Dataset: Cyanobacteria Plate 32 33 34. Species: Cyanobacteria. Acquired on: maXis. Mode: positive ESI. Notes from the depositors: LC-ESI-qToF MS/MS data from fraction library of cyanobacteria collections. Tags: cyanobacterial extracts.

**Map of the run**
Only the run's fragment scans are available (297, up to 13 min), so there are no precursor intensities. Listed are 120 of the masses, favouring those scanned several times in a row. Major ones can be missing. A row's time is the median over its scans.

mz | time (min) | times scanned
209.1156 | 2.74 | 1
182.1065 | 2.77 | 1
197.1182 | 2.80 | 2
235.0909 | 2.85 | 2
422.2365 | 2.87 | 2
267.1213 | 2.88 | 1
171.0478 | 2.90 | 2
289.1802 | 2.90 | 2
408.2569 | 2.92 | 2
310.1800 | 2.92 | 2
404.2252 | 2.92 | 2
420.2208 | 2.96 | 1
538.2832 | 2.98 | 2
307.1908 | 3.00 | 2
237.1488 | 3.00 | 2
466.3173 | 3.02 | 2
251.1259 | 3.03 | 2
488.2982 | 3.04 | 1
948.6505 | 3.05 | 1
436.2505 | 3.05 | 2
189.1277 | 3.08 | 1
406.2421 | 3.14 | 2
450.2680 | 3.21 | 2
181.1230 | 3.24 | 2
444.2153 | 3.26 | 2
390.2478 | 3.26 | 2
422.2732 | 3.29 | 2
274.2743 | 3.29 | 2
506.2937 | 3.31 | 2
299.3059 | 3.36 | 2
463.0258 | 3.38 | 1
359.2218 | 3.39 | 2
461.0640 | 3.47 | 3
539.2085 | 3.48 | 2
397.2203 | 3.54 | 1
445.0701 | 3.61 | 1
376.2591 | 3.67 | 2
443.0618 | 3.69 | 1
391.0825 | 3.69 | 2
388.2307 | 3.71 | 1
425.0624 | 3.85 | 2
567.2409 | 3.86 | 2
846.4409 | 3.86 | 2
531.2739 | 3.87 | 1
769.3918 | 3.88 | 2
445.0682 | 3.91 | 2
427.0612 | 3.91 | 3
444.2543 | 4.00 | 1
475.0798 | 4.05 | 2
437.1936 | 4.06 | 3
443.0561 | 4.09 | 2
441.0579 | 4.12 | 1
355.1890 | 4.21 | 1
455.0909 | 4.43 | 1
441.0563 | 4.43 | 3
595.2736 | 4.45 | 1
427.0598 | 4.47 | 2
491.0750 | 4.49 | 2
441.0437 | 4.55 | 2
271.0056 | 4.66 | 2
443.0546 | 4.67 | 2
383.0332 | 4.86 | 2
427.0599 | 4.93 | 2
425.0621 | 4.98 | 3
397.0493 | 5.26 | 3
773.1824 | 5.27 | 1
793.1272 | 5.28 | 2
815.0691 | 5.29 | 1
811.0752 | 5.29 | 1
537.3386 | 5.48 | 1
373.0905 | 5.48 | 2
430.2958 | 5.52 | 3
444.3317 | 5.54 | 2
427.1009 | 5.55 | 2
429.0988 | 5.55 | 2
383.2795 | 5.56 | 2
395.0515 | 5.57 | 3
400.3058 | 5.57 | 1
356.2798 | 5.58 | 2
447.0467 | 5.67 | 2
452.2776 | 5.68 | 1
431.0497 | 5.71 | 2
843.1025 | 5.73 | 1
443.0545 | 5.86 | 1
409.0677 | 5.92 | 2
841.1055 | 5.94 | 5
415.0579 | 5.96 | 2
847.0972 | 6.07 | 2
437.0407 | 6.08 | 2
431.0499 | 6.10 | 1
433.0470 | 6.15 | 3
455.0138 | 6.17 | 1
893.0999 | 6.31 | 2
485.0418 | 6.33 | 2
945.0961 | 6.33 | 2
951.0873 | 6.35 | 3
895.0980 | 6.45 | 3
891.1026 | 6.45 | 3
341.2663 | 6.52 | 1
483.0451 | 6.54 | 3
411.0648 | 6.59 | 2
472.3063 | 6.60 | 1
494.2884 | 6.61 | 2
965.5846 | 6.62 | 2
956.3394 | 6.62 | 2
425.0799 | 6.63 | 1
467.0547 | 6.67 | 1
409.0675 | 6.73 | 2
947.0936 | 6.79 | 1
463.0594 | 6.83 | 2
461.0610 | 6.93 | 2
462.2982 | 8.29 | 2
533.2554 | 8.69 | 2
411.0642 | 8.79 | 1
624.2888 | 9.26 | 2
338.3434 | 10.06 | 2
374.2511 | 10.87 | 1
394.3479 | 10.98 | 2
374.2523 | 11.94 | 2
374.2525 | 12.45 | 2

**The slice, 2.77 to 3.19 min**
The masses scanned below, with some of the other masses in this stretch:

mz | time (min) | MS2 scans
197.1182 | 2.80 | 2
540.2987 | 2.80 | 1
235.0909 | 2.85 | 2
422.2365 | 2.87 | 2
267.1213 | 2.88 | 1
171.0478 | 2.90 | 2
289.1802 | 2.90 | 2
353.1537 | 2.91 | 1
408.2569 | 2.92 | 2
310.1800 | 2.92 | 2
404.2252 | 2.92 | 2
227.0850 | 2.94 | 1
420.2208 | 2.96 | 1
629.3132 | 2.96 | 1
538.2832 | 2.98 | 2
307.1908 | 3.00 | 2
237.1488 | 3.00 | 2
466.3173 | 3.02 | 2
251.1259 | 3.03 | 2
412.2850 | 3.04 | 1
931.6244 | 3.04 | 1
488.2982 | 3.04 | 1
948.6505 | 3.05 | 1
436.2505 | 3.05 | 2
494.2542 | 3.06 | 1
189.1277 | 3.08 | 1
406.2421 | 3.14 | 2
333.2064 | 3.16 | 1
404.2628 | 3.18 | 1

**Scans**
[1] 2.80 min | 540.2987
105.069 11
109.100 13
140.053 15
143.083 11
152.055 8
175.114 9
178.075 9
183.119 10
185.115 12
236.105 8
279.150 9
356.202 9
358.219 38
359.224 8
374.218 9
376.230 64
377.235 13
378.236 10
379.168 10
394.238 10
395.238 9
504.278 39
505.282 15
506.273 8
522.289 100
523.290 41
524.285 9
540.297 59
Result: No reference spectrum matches. Candidate ion formulas, none certain: C26H47NNaO7S+, score 0.38. Precursor loses H2O to 522.289, 2 H2O to 504.278. By mass alone: 105.069 C8H9+.

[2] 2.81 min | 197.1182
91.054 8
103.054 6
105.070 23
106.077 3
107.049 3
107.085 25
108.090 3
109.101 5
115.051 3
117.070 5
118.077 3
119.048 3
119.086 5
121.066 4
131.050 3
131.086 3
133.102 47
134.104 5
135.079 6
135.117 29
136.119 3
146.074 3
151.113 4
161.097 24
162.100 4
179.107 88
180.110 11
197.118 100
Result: [M+H]+ of C11H16O3, probably Loliolide, CC1(C)CC(O)CC2(C)OC(=O)C=C12. (p = 0.82).
Peak assignments: 91.054 C7H7+; 103.054 C8H7+; 105.070 C8H9+ (loss of C3H8O3); 107.085 C8H11+ (loss of C3H6O3); 109.101 C8H13+ (loss of C3H4O3); 117.070 C9H9+; 119.086 C9H11+ (loss of C2H6O3); 133.102 C10H13+ (loss of CH2O2 + H2O); 135.117 C10H15+ (loss of CH2O3); 151.113 C10H15O+ (loss of CH2O2); 161.097 C11H13O+ (loss of 2 H2O); 179.107 C11H15O2+ (loss of H2O); 197.118 C11H17O3+ precursor
Chance of each structure for C11H16O3 [M+H]+: Loliolide, CC1(C)CC(O)CC2(C)OC(=O)C=C12: 82%; not listed: 18%

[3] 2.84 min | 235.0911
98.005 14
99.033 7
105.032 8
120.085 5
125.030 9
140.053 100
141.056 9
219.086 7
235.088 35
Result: Ion C12H15N2OS+, likely [M+H]+ of C12H14N2OS; structure open. (p = 0.89).
Peak assignments: 98.005 C4H4NS+; 235.088 C12H15N2OS+ precursor
Chance of each structure for C12H14N2OS [M+H]+: 1-[(2-propyl-1,3-thiazol-4-yl)methyl]pyridin-2-one, CCCc1nc(Cn2ccccc2=O)cs1: 6%; 1-[(2-propyl-1,3-thiazol-4-yl)methyl]pyridin-4-one, CCCc1nc(Cn2ccc(=O)cc2)cs1: 4%; not listed: 90%

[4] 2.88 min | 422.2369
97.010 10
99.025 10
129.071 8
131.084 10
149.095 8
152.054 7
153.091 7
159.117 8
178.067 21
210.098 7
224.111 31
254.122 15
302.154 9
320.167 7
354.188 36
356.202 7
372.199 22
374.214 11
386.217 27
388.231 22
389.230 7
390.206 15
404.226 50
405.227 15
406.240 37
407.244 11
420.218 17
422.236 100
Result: Best ion formula, uncertain: C23H36NO4S+. (p = 0.66).
Peak assignments: 97.010 C5H5S+; 99.025 C5H7S+; 129.071 C10H9+; 153.091 C9H13O2+; 159.117 C12H15+; 178.067 C10H12NS+; 224.111 C12H18NOS+; 254.122 C13H20NO2S+; 320.167 C18H26NO2S+; 354.188 C22H28NOS+; 372.199 C22H30NO2S+; 374.214 C22H32NO2S+ (loss of CH4O2); 386.217 C23H32NO2S+ (loss of 2 H2O); 404.226 C23H34NO3S+ (loss of H2O); 422.236 C23H36NO4S+ precursor
Chance of each structure for C23H37NO5S [M+H-H2O]+: LTE4, CCCCCC=CCC=CC=CC=CC(SCC(N)C(=O)O)C(O)CCCC(=O)O: 26%; not listed: 74%

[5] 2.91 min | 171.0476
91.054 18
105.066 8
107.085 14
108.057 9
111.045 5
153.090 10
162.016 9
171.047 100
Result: Ion C8H11O2S+, likely [M+H]+ of C8H10O2S; structure open. (p = 0.90).
Peak assignments: 91.054 C7H7+ (loss of CH4O2S); 107.085 C8H11+ (loss of O2S); 108.057 C7H8O+•; 111.045 C6H7O2+ (loss of C2H4S); 171.047 C8H11O2S+ precursor
Chance of each structure for C8H10O2S [M+H]+: methyl p-tolyl sulfone, Cc1ccc(S(C)(=O)=O)cc1: 34%; 1-methyl-2-methylsulfonylbenzene, Cc1ccccc1S(C)(=O)=O: 7%; not listed: 59%

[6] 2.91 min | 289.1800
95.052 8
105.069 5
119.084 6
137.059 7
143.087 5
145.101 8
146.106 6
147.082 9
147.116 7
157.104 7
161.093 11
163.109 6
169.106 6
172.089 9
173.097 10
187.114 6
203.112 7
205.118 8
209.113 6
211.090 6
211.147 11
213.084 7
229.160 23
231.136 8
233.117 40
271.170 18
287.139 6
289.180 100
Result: Composition C18H25O3+; not identified further. (p = 0.99).
Peak assignments: 105.069 C8H9+; 137.059 C8H9O2+; 145.101 C11H13+; 147.116 C11H15+; 172.089 C12H12O+•; 173.097 C12H13O+; 211.147 C16H19+ (loss of C2H6O3); 229.160 C16H21O+ (loss of C2H4O2); 233.117 C14H17O3+ (loss of C4H8); 271.170 C18H23O2+ (loss of H2O); 289.180 C18H25O3+ precursor

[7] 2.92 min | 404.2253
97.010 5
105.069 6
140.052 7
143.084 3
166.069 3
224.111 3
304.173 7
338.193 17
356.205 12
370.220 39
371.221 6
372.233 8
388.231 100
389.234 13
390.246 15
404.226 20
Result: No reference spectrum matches. Candidate ion formulas, none certain: C23H34NO3S+, score 0.43. By mass alone: 105.069 C8H9+.

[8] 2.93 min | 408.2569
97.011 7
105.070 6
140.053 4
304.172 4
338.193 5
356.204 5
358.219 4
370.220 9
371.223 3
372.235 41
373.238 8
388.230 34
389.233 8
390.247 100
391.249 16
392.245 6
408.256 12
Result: Best ion formula, uncertain: C23H38NO3S+. (p = 0.59).
Peak assignments: 97.011 C5H5S+; 105.070 C8H9+; 304.172 C18H26NOS+; 338.193 C22H28NS+; 356.204 C22H30NOS+; 372.235 C23H34NOS+ (loss of 2 H2O); 390.247 C23H36NO2S+ (loss of H2O); 408.256 C23H38NO3S+ precursor

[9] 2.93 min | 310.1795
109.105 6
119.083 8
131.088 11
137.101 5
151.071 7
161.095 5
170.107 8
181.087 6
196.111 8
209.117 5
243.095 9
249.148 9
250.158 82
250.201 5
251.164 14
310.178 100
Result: Best ion formula, uncertain: C20H24NO2+. This scan alone may not settle the call. (p = 0.84).
Peak assignments: 161.095 C11H13O+; 196.111 C14H14N+; 250.158 C18H20N+ (loss of C2H4O2); 310.178 C20H24NO2+ precursor

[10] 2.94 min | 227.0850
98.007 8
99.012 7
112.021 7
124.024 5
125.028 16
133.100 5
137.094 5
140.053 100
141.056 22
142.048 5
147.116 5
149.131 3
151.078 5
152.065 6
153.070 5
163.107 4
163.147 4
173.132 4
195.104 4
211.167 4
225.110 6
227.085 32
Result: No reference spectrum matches. Candidate ion formulas, none certain: C10H15N2O2S+, score 0.27.

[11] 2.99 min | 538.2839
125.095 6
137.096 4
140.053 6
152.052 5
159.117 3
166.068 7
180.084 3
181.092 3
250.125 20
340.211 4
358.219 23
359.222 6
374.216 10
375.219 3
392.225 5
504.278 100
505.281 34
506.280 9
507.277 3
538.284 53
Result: Best ion formula, uncertain: C28H44NO7S+.

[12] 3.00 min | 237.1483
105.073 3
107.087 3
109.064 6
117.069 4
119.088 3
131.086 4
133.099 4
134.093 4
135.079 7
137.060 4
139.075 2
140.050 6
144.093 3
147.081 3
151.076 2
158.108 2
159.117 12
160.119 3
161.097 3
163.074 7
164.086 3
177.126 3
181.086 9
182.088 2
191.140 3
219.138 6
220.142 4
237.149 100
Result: Ion C14H21O3+, likely [M+H]+ of C14H20O3; structure open. (p = 0.83).
Peak assignments: 109.064 C7H9O+; 117.069 C9H9+; 131.086 C10H11+; 137.060 C8H9O2+; 139.075 C8H11O2+ (loss of C6H10O); 144.093 C11H12+•; 147.081 C10H11O+ (loss of C4H10O2); 151.076 C9H11O2+ (loss of C5H10O); 159.117 C12H15+ (loss of C2H6O3); 161.097 C11H13O+ (loss of C3H8O2); 181.086 C10H13O3+ (loss of C4H8); 219.138 C14H19O2+ (loss of H2O); 237.149 C14H21O3+ precursor

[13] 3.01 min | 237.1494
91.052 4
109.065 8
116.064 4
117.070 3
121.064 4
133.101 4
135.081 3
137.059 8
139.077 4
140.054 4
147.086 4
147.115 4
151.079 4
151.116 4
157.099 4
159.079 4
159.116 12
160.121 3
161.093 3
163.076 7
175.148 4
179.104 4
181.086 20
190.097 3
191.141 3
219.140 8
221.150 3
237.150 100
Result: Ion C14H21O3+, likely [M+H]+ of C14H20O3; structure open. (p = 0.82).
Peak assignments: 109.065 C7H9O+; 117.070 C9H9+; 121.064 C8H9O+; 133.101 C10H13+; 135.081 C9H11O+; 137.059 C8H9O2+; 159.116 C12H15+ (loss of C2H6O3); 163.076 C10H11O2+ (loss of C4H10O); 175.148 C13H19+ (loss of CH2O3); 181.086 C10H13O3+ (loss of C4H8); 237.150 C14H21O3+ precursor

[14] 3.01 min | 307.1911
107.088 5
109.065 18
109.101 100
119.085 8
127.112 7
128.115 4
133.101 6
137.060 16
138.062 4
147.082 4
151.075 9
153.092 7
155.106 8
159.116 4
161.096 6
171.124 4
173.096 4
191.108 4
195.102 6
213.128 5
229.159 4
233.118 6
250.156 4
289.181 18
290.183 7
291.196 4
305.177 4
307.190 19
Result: Composition C18H27O4+; not identified further. (p = 0.97).
Peak assignments: 109.065 C7H9O+; 109.101 C8H13+; 119.085 C9H11+; 127.112 C8H15O+; 133.101 C10H13+; 137.060 C8H9O2+; 151.075 C9H11O2+; 155.106 C9H15O2+; 159.116 C12H15+; 161.096 C11H13O+; 173.096 C12H13O+; 191.108 C12H15O2+; 195.102 C11H15O3+; 213.128 C15H17O+; 229.159 C16H21O+ (loss of C2H6O3); 233.118 C14H17O3+ (loss of C4H10O); 289.181 C18H25O3+ (loss of H2O); 307.190 C18H27O4+ precursor

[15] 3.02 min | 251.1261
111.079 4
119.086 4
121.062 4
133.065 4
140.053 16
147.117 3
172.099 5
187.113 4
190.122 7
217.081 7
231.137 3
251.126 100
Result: Best ion formula, uncertain: C12H20NaO4+. This scan alone may not settle the call.

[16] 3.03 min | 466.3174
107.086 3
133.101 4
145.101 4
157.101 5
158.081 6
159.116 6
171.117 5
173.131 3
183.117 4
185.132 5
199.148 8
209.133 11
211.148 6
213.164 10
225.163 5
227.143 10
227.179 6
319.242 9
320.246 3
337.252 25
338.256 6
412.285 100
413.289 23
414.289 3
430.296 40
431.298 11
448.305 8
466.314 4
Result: [M+H]+, C26H43NO6, CC(CCC(=O)NCC(=O)O)C1CCC2C3C(O)CC4CC(O)CCC4(C)C3CC(O)C12C, glycocholic acid [level 2].
Peak assignments: 157.101 C12H13+; 158.081 C7H12NO3+ from *C(C)CCC(=O)NCC(=O)O; 159.116 C12H15+; 171.117 C13H15+; 183.117 C14H15+; 185.132 C14H17+; 199.148 C15H19+; 209.133 C16H17+; 211.148 C16H19+; 213.164 C16H21+; 225.163 C17H21+; 227.143 C16H19O+; 227.179 C17H23+; 319.242 C24H31+; 337.252 C24H33O+; 412.285 C26H38NO3+ (loss of 3 H2O); 430.296 C26H40NO4+ (loss of 2 H2O); 448.305 C26H42NO5+ (loss of H2O); 466.314 C26H44NO6+ precursor

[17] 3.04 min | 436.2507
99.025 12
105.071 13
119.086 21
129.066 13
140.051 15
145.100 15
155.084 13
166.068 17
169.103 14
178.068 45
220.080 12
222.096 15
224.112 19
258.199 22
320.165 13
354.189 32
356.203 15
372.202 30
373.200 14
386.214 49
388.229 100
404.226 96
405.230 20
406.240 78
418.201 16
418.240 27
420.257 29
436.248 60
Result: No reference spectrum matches. No formula scored well. Precursor loses H2O to 418.240, CH2O to 406.240, CH4O to 404.226. By mass alone: 119.086 C9H11+, 105.071 C8H9+.

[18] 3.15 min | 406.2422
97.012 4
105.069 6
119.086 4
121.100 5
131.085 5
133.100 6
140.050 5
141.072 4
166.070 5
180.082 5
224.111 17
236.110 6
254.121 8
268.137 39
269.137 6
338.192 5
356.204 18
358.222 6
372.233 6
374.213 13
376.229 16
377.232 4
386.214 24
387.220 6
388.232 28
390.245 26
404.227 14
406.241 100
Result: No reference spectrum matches. Candidate ion formulas, none certain: C23H36NO3S+, score 0.57. If right, neutral C23H35NO3S, [M+H]+. Under C23H36NO3S+: peaks explained: 388.232 C23H34NO2S+, 376.229 C22H34NO2S+, 374.213 C22H32NO2S+, 356.204 C22H30NOS+, 268.137 C14H22NO2S+, 254.121 C13H20NO2S+, 236.110 C13H18NOS+, 224.111 C12H18NOS+, 133.100 C10H13+, 131.085 C10H11+, 121.100 C9H13+, 119.086 C9H11+, 105.069 C8H9+, 97.012 C5H5S+. Precursor loses H2O to 388.232.

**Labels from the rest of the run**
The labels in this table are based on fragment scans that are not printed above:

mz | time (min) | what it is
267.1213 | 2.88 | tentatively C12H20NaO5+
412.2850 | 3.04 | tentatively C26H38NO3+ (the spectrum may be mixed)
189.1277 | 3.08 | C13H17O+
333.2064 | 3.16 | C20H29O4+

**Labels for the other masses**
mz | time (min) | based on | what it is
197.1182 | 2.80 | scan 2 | likely Loliolide, C11H16O3 [M+H]+
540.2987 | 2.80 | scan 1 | unassigned
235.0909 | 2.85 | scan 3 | probably C12H14N2OS [M+H]+
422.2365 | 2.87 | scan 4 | tentatively C23H36NO4S+
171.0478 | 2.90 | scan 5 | probably C8H10O2S [M+H]+
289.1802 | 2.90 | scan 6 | C18H25O3+
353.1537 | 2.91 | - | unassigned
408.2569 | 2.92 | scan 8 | tentatively C23H38NO3S+
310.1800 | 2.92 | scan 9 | tentatively C20H24NO2+
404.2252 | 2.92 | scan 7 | unassigned
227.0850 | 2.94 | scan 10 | unassigned
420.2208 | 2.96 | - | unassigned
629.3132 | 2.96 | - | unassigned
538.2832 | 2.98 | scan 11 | tentatively C28H44NO7S+
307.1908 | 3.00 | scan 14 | C18H27O4+
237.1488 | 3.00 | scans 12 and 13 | probably C14H20O3 [M+H]+
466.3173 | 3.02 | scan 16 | putatively glycocholic acid, C26H43NO6 [M+H]+
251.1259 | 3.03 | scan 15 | tentatively C12H20NaO4+
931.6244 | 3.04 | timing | probably [2M+H]+ of the molecule that gives 466.3173 (putatively glycocholic acid)
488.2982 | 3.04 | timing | probably [M+Na]+ of the molecule that gives 466.3173 (putatively glycocholic acid)
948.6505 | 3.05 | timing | probably [2M+NH4]+ of the molecule that gives 466.3173 (putatively glycocholic acid)
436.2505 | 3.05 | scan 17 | unassigned
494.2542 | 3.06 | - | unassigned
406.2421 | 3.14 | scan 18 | unassigned
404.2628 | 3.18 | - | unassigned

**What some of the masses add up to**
- At 3.02 min, 4 masses probably come from one molecule, putatively glycocholic acid (C26H43NO6): 466.3173 [M+H]+, 488.2982 [M+Na]+, 931.6244 [2M+H]+ and 948.6505 [2M+NH4]+.